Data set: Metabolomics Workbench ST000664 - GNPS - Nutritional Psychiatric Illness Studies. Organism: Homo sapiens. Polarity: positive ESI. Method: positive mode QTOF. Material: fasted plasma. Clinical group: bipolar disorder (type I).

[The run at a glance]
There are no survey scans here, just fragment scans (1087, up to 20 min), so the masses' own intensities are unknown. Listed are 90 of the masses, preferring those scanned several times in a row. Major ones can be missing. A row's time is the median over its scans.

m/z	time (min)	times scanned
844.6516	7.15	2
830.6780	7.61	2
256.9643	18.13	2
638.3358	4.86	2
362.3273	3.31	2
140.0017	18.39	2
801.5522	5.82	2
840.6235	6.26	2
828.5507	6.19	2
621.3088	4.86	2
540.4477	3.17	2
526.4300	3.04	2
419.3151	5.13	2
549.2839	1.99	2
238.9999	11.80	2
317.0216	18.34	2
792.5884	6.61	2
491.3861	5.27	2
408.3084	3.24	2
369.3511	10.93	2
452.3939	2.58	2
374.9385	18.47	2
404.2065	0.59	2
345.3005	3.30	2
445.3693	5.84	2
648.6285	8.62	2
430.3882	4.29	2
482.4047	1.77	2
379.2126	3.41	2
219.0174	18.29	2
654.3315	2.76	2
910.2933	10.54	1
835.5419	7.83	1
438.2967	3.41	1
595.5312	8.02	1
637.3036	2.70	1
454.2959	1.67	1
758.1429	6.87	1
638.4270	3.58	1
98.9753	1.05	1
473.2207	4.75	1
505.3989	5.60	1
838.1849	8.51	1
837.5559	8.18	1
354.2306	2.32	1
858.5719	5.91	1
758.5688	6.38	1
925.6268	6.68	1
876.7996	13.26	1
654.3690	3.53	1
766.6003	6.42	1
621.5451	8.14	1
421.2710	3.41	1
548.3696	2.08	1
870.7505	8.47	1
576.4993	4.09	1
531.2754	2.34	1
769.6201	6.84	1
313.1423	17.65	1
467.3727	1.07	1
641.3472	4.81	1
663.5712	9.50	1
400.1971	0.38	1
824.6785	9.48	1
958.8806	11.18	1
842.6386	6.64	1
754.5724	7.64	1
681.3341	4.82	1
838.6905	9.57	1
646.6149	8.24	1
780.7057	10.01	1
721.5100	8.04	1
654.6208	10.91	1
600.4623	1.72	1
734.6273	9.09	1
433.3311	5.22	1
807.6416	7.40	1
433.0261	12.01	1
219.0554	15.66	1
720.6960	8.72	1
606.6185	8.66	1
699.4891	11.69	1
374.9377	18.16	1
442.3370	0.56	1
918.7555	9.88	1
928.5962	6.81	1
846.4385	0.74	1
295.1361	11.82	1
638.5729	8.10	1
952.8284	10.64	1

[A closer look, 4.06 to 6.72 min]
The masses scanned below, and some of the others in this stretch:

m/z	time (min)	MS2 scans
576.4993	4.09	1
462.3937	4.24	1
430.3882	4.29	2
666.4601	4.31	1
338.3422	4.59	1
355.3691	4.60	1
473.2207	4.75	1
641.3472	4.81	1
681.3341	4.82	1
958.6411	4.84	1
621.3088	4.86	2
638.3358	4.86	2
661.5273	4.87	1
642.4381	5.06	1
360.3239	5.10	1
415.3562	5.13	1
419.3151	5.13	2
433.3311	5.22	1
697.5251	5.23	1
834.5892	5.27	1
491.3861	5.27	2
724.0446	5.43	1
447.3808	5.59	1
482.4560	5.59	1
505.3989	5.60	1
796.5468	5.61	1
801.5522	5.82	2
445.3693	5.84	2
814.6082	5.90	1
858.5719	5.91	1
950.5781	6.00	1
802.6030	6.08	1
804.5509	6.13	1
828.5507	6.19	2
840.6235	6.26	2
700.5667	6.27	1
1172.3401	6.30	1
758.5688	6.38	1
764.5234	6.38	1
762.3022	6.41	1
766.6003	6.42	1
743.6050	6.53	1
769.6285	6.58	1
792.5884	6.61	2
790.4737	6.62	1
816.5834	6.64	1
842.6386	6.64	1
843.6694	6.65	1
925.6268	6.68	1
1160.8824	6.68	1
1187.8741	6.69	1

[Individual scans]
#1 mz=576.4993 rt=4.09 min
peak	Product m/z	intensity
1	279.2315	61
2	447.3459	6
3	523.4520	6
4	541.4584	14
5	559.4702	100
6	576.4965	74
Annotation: C36H66NO4+; most likely C36H62O4 as [M+NH4]+. No structure assigned. Class: Fatty Acyls.
Fragment ions:
- 279.2315 C18H31O2+
- 447.3459 C28H47O4+
- 523.4520 C36H59O2+ (2 H2O + NH3 lost)
- 559.4702 C36H63O4+ (NH3 lost)
- 576.4965 precursor

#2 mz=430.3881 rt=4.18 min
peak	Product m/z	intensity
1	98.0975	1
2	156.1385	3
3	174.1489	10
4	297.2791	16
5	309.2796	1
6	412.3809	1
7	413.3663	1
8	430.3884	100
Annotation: C25H52NO4+; most likely C25H51NO4 as [M+H]+. No structure assigned.
Candidates for C25H51NO4 [M+H]+, with the chance of each:
- 0.17 CCCCCCCCCCCCCCCC(=O)OC(C)CN(CC(C)O)CC(C)O (in silico)
- 0.83 other
Fragment ions:
- 98.0975 C6H12N+
- 156.1385 C9H18NO+
- 174.1489 C9H20NO2+
- 297.2791 C19H37O2+
- 412.3809 C25H50NO3+ (H2O lost)
- 430.3884 precursor

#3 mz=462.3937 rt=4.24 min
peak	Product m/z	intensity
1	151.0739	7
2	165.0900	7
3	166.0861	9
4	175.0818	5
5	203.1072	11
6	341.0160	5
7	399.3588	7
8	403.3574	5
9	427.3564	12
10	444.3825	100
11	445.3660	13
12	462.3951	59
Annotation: Composition C29H52NO3+; not identified further.
Fragment ions:
- 166.0861 C9H12NO2+
- 203.1072 C13H15O2+
- 403.3574 C27H47O2+ (C2H5NO lost)
- 427.3564 C29H47O2+ (H2O + NH3 lost)
- 444.3825 C29H50NO2+ (H2O lost)
- 445.3660 C29H49O3+ (NH3 lost)
- 462.3951 precursor

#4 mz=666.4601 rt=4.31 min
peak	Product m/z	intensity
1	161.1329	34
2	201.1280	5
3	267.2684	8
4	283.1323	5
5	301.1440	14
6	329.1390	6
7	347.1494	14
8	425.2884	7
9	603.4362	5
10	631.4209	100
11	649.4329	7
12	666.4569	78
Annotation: By mass alone: 161.1329 C12H17+. Tentative formulas, best first: C37H64NO9+, score 0.25. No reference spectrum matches.

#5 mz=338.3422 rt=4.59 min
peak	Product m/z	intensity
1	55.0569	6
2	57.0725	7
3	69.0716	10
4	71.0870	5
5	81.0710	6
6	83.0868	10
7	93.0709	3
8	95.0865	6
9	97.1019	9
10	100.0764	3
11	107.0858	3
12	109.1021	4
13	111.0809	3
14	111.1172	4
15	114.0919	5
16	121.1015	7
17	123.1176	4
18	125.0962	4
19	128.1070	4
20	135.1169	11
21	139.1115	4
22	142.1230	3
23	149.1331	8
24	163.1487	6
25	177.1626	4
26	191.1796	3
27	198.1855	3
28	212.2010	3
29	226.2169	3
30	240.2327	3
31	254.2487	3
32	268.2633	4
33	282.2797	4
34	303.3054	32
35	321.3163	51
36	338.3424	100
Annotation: Composition C22H44NO+; not identified further. Class: Fatty Acyls.
Fragment ions:
- 81.0710 C6H9+
- 83.0868 C6H11+
- 93.0709 C7H9+
- 95.0865 C7H11+
- 97.1019 C7H13+
- 100.0764 C5H10NO+
- 107.0858 C8H11+
- 109.1021 C8H13+
- 111.0809 C7H11O+
- 111.1172 C8H15+
- 114.0919 C6H12NO+
- 121.1015 C9H13+
- 123.1176 C9H15+
- 125.0962 C8H13O+
- 128.1070 C7H14NO+
- 135.1169 C10H15+
- 139.1115 C9H15O+
- 142.1230 C8H16NO+
- 149.1331 C11H17+
- 163.1487 C12H19+
- 198.1855 C12H24NO+
- 212.2010 C13H26NO+
- 226.2169 C14H28NO+
- 240.2327 C15H30NO+ (C7H14 lost)
- 254.2487 C16H32NO+ (C6H12 lost)
- 268.2633 C17H34NO+ (C5H10 lost)
- 282.2797 C18H36NO+ (C4H8 lost)
- 303.3054 C22H39+ (H2O + NH3 lost)
- 321.3163 C22H41O+ (NH3 lost)
- 338.3424 precursor

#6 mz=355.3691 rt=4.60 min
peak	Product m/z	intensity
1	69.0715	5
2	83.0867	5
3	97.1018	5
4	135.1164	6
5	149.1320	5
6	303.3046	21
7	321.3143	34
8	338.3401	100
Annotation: Ion formula probably C22H47N2O+.
Fragment ions:
- 83.0867 C6H11+
- 97.1018 C7H13+
- 135.1164 C10H15+
- 149.1320 C11H17+
- 338.3401 C22H44NO+ (NH3 lost)

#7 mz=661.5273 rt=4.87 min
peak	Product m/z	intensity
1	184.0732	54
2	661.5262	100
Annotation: C36H74N2O6P+; most likely C36H73N2O6P as [M+H]+. No structure assigned.
Fragment ions:
- 184.0732 C5H15NO4P+
- 661.5262 precursor

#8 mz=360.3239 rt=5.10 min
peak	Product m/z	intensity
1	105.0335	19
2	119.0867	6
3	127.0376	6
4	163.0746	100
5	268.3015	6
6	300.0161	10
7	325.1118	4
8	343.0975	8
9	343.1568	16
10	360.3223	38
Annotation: By mass alone: 119.0867 C9H11+. Tentative formulas, best first: C19H42N3O3+, score 0.19. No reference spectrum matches.

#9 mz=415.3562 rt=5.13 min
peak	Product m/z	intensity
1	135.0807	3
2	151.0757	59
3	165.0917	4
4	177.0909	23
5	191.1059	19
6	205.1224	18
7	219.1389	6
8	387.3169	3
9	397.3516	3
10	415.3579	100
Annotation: Composition C28H47O2+; not identified further.
Candidates for C28H46O2 [M+H]+, with the chance of each:
- 0.15 CC(C)=CCCC(C)CCCC(C)CCCC1(C)CCc2cc(O)c(C)c(C)c2O1
- 0.07 CC(C)=CCCC(C)CCCC(C)CCCC1(C)CCc2c(C)c(O)cc(C)c2O1
- 0.78 other
Fragment ions:
- 135.0807 C9H11O+
- 151.0757 C9H11O2+
- 165.0917 C10H13O2+
- 177.0909 C11H13O2+
- 191.1059 C12H15O2+
- 205.1224 C13H17O2+
- 219.1389 C14H19O2+
- 415.3579 precursor

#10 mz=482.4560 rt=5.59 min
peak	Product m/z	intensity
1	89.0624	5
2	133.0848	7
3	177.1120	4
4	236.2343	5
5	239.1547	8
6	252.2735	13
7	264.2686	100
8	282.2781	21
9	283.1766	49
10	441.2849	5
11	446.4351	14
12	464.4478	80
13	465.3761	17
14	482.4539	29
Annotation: Level 3: Cer 18:1;O2/12:0 | C30H59NO3 | [M+H]+.
Fragment ions:
- 264.2686 C18H34N+
- 282.2781 C18H36NO+
- 446.4351 C30H56NO+ (2 H2O lost)
- 464.4478 C30H58NO2+ (H2O lost)
- 482.4539 precursor

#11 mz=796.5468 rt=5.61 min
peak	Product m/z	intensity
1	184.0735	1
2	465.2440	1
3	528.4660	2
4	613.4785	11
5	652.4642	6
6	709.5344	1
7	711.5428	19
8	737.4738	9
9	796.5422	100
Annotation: Composition C42H80NNaO9P+; not identified further.
Fragment ions:
- 652.4642 C35H68NNaO6P+
- 709.5344 C38H78O9P+ (C4H2NNa lost)
- 737.4738 C39H71NaO9P+ (C3H9N lost)
- 796.5422 precursor

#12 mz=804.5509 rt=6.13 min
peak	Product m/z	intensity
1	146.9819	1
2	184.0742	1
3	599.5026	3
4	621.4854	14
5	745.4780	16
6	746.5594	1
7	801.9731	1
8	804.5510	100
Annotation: C44H80NNaO8P+; most likely C44H80NO8P as [M+Na]+. No structure assigned.
Fragment ions:
- 146.9819 C2H5NaO4P+
- 745.4780 C41H71NaO8P+ (C3H9N lost)
- 804.5510 precursor

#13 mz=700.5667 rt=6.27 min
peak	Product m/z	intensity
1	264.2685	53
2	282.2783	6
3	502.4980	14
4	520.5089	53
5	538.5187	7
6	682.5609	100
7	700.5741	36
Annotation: Level 3: C40H77NO8 | [M+H]+ | HexCer 18:1;O2/16:0 or isomer.
Fragment ions:
- 264.2685 C18H34N+
- 282.2783 C18H36NO+
- 502.4980 C34H64NO+
- 520.5089 C34H66NO2+
- 682.5609 C40H76NO7+ (H2O lost)
- 700.5741 precursor

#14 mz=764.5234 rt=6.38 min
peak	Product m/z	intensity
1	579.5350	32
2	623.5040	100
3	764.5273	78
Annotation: Fragments are those of a phosphatidylethanolamine. Mass fits PE 38:6, C43H74NO8P, as [M+H]+.
Fragment ions:
- 579.5350 C37H71O4+
- 623.5040 C41H67O4+
- 764.5273 precursor

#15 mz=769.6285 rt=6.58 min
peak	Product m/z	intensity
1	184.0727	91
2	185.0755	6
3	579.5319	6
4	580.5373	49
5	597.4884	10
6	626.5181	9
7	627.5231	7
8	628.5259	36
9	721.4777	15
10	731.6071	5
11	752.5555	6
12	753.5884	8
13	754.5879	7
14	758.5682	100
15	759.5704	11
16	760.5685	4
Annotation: Ion formula probably C44H86N2O6P+.

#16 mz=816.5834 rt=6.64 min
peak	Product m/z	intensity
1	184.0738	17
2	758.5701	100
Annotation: Ion formula probably C48H83NO7P+. A better scan would help confirm this. Some main peaks are unassigned, so the spectrum may be mixed.

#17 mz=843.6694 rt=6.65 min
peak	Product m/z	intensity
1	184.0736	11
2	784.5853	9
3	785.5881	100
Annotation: Ion formula probably C48H93NO8P+. The selected precursor is its M+1 isotope peak.

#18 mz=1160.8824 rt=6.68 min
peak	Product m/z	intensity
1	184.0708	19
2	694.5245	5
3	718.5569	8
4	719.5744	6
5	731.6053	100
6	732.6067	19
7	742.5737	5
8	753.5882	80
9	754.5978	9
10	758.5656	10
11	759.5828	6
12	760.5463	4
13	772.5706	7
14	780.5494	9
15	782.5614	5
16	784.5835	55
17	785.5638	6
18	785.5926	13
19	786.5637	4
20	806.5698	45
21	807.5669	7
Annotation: Ion formula probably C68H123NO11P+.

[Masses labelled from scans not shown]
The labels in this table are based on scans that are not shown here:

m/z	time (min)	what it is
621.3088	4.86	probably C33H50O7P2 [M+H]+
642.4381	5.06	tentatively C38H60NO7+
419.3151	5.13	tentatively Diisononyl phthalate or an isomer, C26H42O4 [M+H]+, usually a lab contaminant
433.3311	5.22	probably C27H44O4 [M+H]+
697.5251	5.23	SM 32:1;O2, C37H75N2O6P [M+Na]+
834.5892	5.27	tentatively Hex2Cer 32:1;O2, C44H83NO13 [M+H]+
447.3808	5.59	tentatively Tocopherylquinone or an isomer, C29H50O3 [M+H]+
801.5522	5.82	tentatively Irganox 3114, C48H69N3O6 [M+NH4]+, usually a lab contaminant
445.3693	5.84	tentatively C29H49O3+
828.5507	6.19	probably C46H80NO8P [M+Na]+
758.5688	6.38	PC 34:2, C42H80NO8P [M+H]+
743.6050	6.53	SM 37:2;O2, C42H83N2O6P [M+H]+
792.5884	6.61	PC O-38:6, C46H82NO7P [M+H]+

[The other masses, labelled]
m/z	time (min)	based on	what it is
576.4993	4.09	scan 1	probably C36H62O4 [M+NH4]+
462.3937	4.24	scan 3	C29H52NO3+
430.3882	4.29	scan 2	probably C25H51NO4 [M+H]+
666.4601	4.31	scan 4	unknown
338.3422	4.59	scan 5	C22H44NO+
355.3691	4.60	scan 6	tentatively C22H47N2O+
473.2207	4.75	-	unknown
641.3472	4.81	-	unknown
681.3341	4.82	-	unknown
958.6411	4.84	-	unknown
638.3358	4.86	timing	probably [M+NH4]+ of the molecule that gives 621.3088 (C33H50O7P2)
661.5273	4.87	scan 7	probably C36H73N2O6P [M+H]+
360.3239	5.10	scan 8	unknown
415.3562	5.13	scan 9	C28H47O2+
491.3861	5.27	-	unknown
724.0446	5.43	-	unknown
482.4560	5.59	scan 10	Cer 18:1;O2/12:0, C30H59NO3 [M+H]+
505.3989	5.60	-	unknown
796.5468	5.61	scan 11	C42H80NNaO9P+
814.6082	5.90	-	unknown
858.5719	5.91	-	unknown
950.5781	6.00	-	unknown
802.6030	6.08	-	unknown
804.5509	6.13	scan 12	probably C44H80NO8P [M+Na]+
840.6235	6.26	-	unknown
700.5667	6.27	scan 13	tentatively HexCer 18:1;O2/16:0 or an isomer, C40H77NO8 [M+H]+
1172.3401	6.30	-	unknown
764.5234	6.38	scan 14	PE 38:6, C43H74NO8P [M+H]+
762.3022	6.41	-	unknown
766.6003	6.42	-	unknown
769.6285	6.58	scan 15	tentatively C44H86N2O6P+
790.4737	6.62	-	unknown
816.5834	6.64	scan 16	tentatively C48H83NO7P+ (the spectrum may be mixed)
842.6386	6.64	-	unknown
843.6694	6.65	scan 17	perhaps an isotope peak of C48H93NO8P+
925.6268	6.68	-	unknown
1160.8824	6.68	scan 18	tentatively C68H123NO11P+
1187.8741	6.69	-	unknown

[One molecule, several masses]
- At 4.86 min, 2 masses probably come from one molecule, C33H50O7P2: 621.3088 [M+H]+ and 638.3358 [M+NH4]+.